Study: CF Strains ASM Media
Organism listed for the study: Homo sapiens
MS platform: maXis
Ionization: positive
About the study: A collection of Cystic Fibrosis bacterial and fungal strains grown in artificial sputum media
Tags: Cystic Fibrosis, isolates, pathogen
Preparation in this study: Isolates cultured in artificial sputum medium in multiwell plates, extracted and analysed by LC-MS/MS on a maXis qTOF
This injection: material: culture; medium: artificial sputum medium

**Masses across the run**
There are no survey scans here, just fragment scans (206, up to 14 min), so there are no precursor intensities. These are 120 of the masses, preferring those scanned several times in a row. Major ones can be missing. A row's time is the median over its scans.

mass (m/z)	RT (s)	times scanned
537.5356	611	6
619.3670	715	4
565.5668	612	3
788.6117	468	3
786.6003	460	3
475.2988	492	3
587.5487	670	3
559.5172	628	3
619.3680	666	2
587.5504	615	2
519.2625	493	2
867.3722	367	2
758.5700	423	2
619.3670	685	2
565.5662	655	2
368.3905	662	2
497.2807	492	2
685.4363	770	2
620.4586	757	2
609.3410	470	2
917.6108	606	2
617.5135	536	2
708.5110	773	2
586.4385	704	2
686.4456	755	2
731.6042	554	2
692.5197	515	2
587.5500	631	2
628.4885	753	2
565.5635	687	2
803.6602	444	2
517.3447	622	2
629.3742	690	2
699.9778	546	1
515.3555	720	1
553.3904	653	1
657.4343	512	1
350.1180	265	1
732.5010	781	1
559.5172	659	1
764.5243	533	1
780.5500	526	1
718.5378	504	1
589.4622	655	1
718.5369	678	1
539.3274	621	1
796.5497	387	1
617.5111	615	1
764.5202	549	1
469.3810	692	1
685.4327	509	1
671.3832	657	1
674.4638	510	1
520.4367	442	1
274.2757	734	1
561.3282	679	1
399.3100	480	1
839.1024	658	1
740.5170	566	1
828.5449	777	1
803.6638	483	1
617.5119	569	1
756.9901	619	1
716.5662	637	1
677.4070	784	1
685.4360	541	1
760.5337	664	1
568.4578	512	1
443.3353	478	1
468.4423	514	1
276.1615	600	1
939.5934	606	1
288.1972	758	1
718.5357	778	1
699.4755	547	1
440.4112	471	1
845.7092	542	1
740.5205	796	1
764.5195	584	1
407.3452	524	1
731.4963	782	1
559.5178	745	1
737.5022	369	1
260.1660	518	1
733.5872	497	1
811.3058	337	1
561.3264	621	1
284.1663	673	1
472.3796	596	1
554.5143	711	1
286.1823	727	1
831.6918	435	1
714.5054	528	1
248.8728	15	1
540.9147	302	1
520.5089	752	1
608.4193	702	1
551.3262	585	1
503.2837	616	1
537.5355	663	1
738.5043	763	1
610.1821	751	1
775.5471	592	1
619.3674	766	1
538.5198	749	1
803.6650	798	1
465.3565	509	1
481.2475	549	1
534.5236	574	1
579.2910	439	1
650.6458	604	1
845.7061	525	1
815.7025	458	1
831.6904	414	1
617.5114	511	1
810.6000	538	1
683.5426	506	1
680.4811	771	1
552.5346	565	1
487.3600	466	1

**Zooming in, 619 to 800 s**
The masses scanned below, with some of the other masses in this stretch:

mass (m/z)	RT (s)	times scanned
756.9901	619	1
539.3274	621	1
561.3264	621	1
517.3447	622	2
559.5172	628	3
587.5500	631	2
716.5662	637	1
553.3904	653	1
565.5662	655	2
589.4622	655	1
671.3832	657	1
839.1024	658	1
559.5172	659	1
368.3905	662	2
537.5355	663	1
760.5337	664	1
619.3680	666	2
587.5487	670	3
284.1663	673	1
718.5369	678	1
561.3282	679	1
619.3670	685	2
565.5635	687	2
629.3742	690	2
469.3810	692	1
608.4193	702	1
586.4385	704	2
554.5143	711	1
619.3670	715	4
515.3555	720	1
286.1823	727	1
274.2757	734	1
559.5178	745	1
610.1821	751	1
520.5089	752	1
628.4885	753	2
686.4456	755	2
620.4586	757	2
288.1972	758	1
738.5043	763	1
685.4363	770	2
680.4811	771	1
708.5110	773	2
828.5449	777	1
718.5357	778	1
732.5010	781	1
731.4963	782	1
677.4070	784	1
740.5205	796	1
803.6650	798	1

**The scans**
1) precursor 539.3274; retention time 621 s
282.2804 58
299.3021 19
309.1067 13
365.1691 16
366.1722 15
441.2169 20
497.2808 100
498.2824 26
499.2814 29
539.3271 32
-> Ion formula C31H49NaO4P+; adduct and structure open. This ion alone may not settle the call.

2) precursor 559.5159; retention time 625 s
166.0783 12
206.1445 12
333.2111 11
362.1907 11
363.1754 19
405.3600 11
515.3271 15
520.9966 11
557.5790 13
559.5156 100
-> Ion formula probably C34H68N2NaO2+. This ion alone may not settle the call.

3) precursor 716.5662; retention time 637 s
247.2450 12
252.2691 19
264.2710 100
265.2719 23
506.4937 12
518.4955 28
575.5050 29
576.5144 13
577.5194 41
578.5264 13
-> Ion formula C40H78NO9+; adduct and structure open.
Peak assignments: 252.2691 = C17H34N+ | 506.4937 = C33H64NO2+ | 518.4955 = C34H64NO2+ | 575.5050 = C37H67O4+ | 577.5194 = C37H69O4+

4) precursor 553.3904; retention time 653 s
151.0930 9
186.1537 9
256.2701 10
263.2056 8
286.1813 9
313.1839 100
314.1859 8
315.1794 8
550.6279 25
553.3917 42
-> Ion formula probably C33H54NaO5+. This scan alone may not settle the call. Some main peaks are unassigned, so the spectrum may be mixed.

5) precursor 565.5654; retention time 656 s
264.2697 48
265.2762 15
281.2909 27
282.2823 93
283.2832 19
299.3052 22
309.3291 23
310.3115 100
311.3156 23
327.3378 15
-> Ion formula probably C36H73N2O2+.
Peak assignments: 264.2697 = C18H34N+ | 299.3052 = C18H39N2O+ | 309.3291 = C20H41N2+ | 310.3115 = C20H40NO+ | 327.3378 = C20H43N2O+
Candidates for C36H72N2O2 [M+H]+, with the chance of each: N-[2-(hexadecanoylamino)ethyl]octadecanamide, CCCCCCCCCCCCCCCCCC(=O)NCCNC(=O)CCCCCCCCCCCCCCC (29%) | N-[4-(hexadecanoylamino)butyl]hexadecanamide, CCCCCCCCCCCCCCCC(=O)NCCCCNC(=O)CCCCCCCCCCCCCCC (4%) | none of these (67%)

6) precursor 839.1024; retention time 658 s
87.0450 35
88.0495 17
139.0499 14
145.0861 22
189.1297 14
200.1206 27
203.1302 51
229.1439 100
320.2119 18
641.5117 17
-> Fragments with one fitting formula: 87.0450 C4H7O2+. No formula scored well. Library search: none.

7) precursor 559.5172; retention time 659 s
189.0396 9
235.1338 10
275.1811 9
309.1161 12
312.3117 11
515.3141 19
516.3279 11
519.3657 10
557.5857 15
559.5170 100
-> Ion formula C34H68N2NaO2+; adduct and structure open. This ion alone may not settle the call.

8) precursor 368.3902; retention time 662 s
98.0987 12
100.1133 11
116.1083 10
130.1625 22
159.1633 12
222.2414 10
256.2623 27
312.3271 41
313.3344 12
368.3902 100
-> Ion formula probably C24H50NO+.

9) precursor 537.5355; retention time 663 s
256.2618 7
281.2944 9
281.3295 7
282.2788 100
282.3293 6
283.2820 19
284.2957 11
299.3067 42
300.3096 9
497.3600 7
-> Ion formula probably C34H69N2O2+.
Peak assignments: 256.2618 = C16H34NO+ | 281.2944 = C18H37N2+ | 282.2788 = C18H36NO+ | 284.2957 = C18H38NO+ | 299.3067 = C18H39N2O+
Candidates for C34H68N2O2 [M+H]+, with the chance of each: N-[2-(hexadecanoylamino)ethyl]hexadecanamide, CCCCCCCCCCCCCCCC(=O)NCCNC(=O)CCCCCCCCCCCCCCC (20%) | 2-hexyl-N-[2-(2-hexyldecanoylamino)ethyl]decanamide, CCCCCCCCC(CCCCCC)C(=O)NCCNC(=O)C(CCCCCC)CCCCCCCC (3%) | none of these (77%)

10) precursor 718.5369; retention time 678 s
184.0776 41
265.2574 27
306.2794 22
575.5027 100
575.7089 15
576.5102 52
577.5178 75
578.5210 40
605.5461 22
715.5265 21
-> Ion formula probably C39H77NO8P+.
Peak assignments: 306.2794 = C20H36NO+ | 575.5027 = C37H67O4+ | 576.5102 = C33H71NO4P+ | 577.5178 = C37H69O4+

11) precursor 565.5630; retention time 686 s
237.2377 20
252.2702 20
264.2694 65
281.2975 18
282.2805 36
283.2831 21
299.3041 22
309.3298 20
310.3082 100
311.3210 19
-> Tentatively N-[2-(hexadecanoylamino)ethyl]octadecanamide, CCCCCCCCCCCCCCCCCC(=O)NCCNC(=O)CCCCCCCCCCCCCCC or a related isomer (C36H72N2O2, [M+H]+). This scan alone may not settle the call.
Peak assignments: 252.2702 = C17H34N+ | 264.2694 = C18H34N+ | 281.2975 = C18H37N2+ | 282.2805 = C18H36NO+ | 299.3041 = C18H39N2O+ | 310.3082 = C20H40NO+

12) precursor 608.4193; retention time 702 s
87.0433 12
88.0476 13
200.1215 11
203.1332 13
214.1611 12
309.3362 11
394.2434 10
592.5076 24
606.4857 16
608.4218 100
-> Ion formula probably C38H55N3NaO2+. This ion alone may not settle the call.

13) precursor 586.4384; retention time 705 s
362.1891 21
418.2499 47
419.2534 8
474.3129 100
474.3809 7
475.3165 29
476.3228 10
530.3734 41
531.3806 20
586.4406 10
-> Likely formula C36H60NO3P ([M+H]+, ion C36H61NO3P+). Class: Benzene and substituted derivatives.
Peak assignments: 362.1891 = C20H29NO3P+ | 418.2499 = C24H37NO3P+ | 474.3129 = C28H45NO3P+ | 530.3734 = C32H53NO3P+ (loss of C4H8) | 586.4406 = precursor
Candidates for C36H60NO3P [M+H]+, with the chance of each: CCCCN(CCCC)P(=O)(Oc1ccc(C(C)(C)C)cc1C(C)(C)C)Oc1ccc(C(C)(C)C)cc1C(C)(C)C (in silico) (11%) | CC(C)(C)c1cc(C(C)(C)C)c(OP(N)(=O)Oc2c(C(C)(C)C)cc(C(C)(C)C)cc2C(C)(C)C)c(C(C)(C)C)c1 (in silico) (3%) | none of these (86%)

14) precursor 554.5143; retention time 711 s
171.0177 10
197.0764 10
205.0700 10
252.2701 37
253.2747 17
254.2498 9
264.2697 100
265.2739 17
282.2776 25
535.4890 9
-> Likely the lipid Cer 34:1;O3 (C34H67NO4, [M+H]+).
Peak assignments: 252.2701 = C17H34N+ | 254.2498 = C16H32NO+ | 264.2697 = C18H34N+ | 282.2776 = C18H36NO+

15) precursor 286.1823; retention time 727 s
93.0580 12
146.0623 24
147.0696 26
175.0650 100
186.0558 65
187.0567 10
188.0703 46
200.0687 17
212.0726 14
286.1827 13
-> Ion formula probably C18H24NO2+. Some main peaks are unassigned, so the spectrum may be mixed.

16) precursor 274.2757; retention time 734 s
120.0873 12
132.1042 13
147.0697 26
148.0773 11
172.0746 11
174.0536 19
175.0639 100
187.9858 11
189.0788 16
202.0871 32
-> Ion formula probably C16H36NO2+. This scan alone may not settle the call. Some main peaks are unassigned, so the spectrum may be mixed.

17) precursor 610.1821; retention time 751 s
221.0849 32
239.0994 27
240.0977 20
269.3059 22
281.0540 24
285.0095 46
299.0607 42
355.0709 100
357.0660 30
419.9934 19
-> No formula scored well. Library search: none.

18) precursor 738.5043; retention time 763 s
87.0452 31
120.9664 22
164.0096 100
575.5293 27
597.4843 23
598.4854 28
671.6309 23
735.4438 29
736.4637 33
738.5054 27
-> Tentatively the lipid PE 34:2 (C39H74NO8P, [M+Na]+).
Peak assignments: 87.0452 = C4H7O2+ | 597.4843 = C37H66NaO4+ | 738.5054 = precursor

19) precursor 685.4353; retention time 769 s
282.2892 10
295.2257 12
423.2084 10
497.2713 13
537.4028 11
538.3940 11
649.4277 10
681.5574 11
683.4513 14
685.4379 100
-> Ion formula C42H63NaO4P+; adduct and structure open. This ion alone may not settle the call.

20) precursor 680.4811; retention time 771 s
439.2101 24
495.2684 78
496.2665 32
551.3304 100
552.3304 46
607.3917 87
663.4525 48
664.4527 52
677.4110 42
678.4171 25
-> Ion formula probably C42H67NO4P+. Class: Organic phosphoric acids and derivatives.
Peak assignments: 495.2684 = C30H40O4P+ | 551.3304 = C34H48O4P+ | 607.3917 = C38H56O4P+ (loss of C4H11N) | 663.4525 = C42H64O4P+ (loss of NH3) | 664.4527 = C41H63NO4P+ (loss of CH4)

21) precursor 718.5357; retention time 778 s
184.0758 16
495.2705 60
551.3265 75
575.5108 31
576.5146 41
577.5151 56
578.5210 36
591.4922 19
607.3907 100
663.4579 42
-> Ion formula probably C39H77NO8P+. Some main peaks are unassigned, so the spectrum may be mixed.

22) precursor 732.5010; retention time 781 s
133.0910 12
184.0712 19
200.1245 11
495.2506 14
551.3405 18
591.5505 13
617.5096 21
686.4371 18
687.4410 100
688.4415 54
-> Tentatively the lipid PC O-34:8 (C42H70NO7P, [M+H]+). This scan alone may not settle the call.
Peak assignments: 495.2506 = C26H40O7P+ | 687.4410 = C40H64O7P+ (loss of C2H7N)

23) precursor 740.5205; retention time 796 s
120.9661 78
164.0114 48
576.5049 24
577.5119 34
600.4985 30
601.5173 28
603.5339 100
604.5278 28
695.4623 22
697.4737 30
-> Tentatively the lipid PE 34:1 (C39H76NO8P, [M+Na]+).
Peak assignments: 601.5173 = C37H70NaO4+ | 603.5339 = C37H72NaO4+ | 695.4623 = C37H69NaO8P+ (loss of C2H7N) | 697.4737 = C37H71NaO8P+ (loss of C2H5N)

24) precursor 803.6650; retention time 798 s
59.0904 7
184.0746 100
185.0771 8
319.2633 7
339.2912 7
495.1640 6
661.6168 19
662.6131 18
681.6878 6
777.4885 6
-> Ion formula probably C45H92N2O7P+.
Peak assignments: 319.2633 = C21H35O2+ | 681.6878 = C43H89N2O3+

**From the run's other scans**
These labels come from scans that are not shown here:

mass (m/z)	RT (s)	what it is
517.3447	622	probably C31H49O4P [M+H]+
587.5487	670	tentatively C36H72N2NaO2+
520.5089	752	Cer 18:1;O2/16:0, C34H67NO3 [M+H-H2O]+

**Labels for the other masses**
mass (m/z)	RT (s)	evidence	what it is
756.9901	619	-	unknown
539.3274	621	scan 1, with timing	probably [M+Na]+ of the molecule that gives 517.3447 (C31H49O4P)
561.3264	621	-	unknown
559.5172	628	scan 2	tentatively C34H68N2NaO2+
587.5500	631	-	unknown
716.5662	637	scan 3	C40H78NO9+
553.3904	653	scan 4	tentatively C33H54NaO5+ (the spectrum may be mixed)
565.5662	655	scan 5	tentatively C36H73N2O2+
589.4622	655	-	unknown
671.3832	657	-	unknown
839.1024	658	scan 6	unknown
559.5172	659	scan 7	probably C34H68N2NaO2+
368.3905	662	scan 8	tentatively C24H50NO+
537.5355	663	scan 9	tentatively C34H69N2O2+
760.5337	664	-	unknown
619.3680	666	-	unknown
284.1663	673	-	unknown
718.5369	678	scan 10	tentatively C39H77NO8P+
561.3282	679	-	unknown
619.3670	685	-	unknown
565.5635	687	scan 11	tentatively N-[2-(hexadecanoylamino)ethyl]octadecanamide or an isomer, C36H72N2O2 [M+H]+, usually a lab contaminant
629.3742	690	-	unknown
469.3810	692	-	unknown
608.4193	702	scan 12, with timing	tentatively C38H55N3NaO2+, though it may just be [M+Na]+ of the molecule that gives 586.4385 (C36H60NO3P)
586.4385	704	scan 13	probably C36H60NO3P [M+H]+
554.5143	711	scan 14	likely Cer 34:1;O3, C34H67NO4 [M+H]+
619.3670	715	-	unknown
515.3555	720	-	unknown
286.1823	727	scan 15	tentatively C18H24NO2+ (the spectrum may be mixed)
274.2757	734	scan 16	tentatively C16H36NO2+ (the spectrum may be mixed)
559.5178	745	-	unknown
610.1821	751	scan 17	unknown
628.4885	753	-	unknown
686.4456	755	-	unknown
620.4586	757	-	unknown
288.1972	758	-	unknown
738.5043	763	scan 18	tentatively PE 34:2, C39H74NO8P [M+Na]+
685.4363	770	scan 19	probably C42H63NaO4P+
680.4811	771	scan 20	tentatively C42H67NO4P+
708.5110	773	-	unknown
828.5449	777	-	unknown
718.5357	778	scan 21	tentatively C39H77NO8P+ (the spectrum may be mixed)
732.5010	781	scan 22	tentatively PC O-34:8, C42H70NO7P [M+H]+
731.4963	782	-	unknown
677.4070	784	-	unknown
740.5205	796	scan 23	tentatively PE 34:1, C39H76NO8P [M+Na]+
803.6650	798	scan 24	tentatively C45H92N2O7P+

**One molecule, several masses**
- At 622 s, 2 masses probably come from one molecule, C31H49O4P: 517.3447 [M+H]+ and 539.3274 [M+Na]+.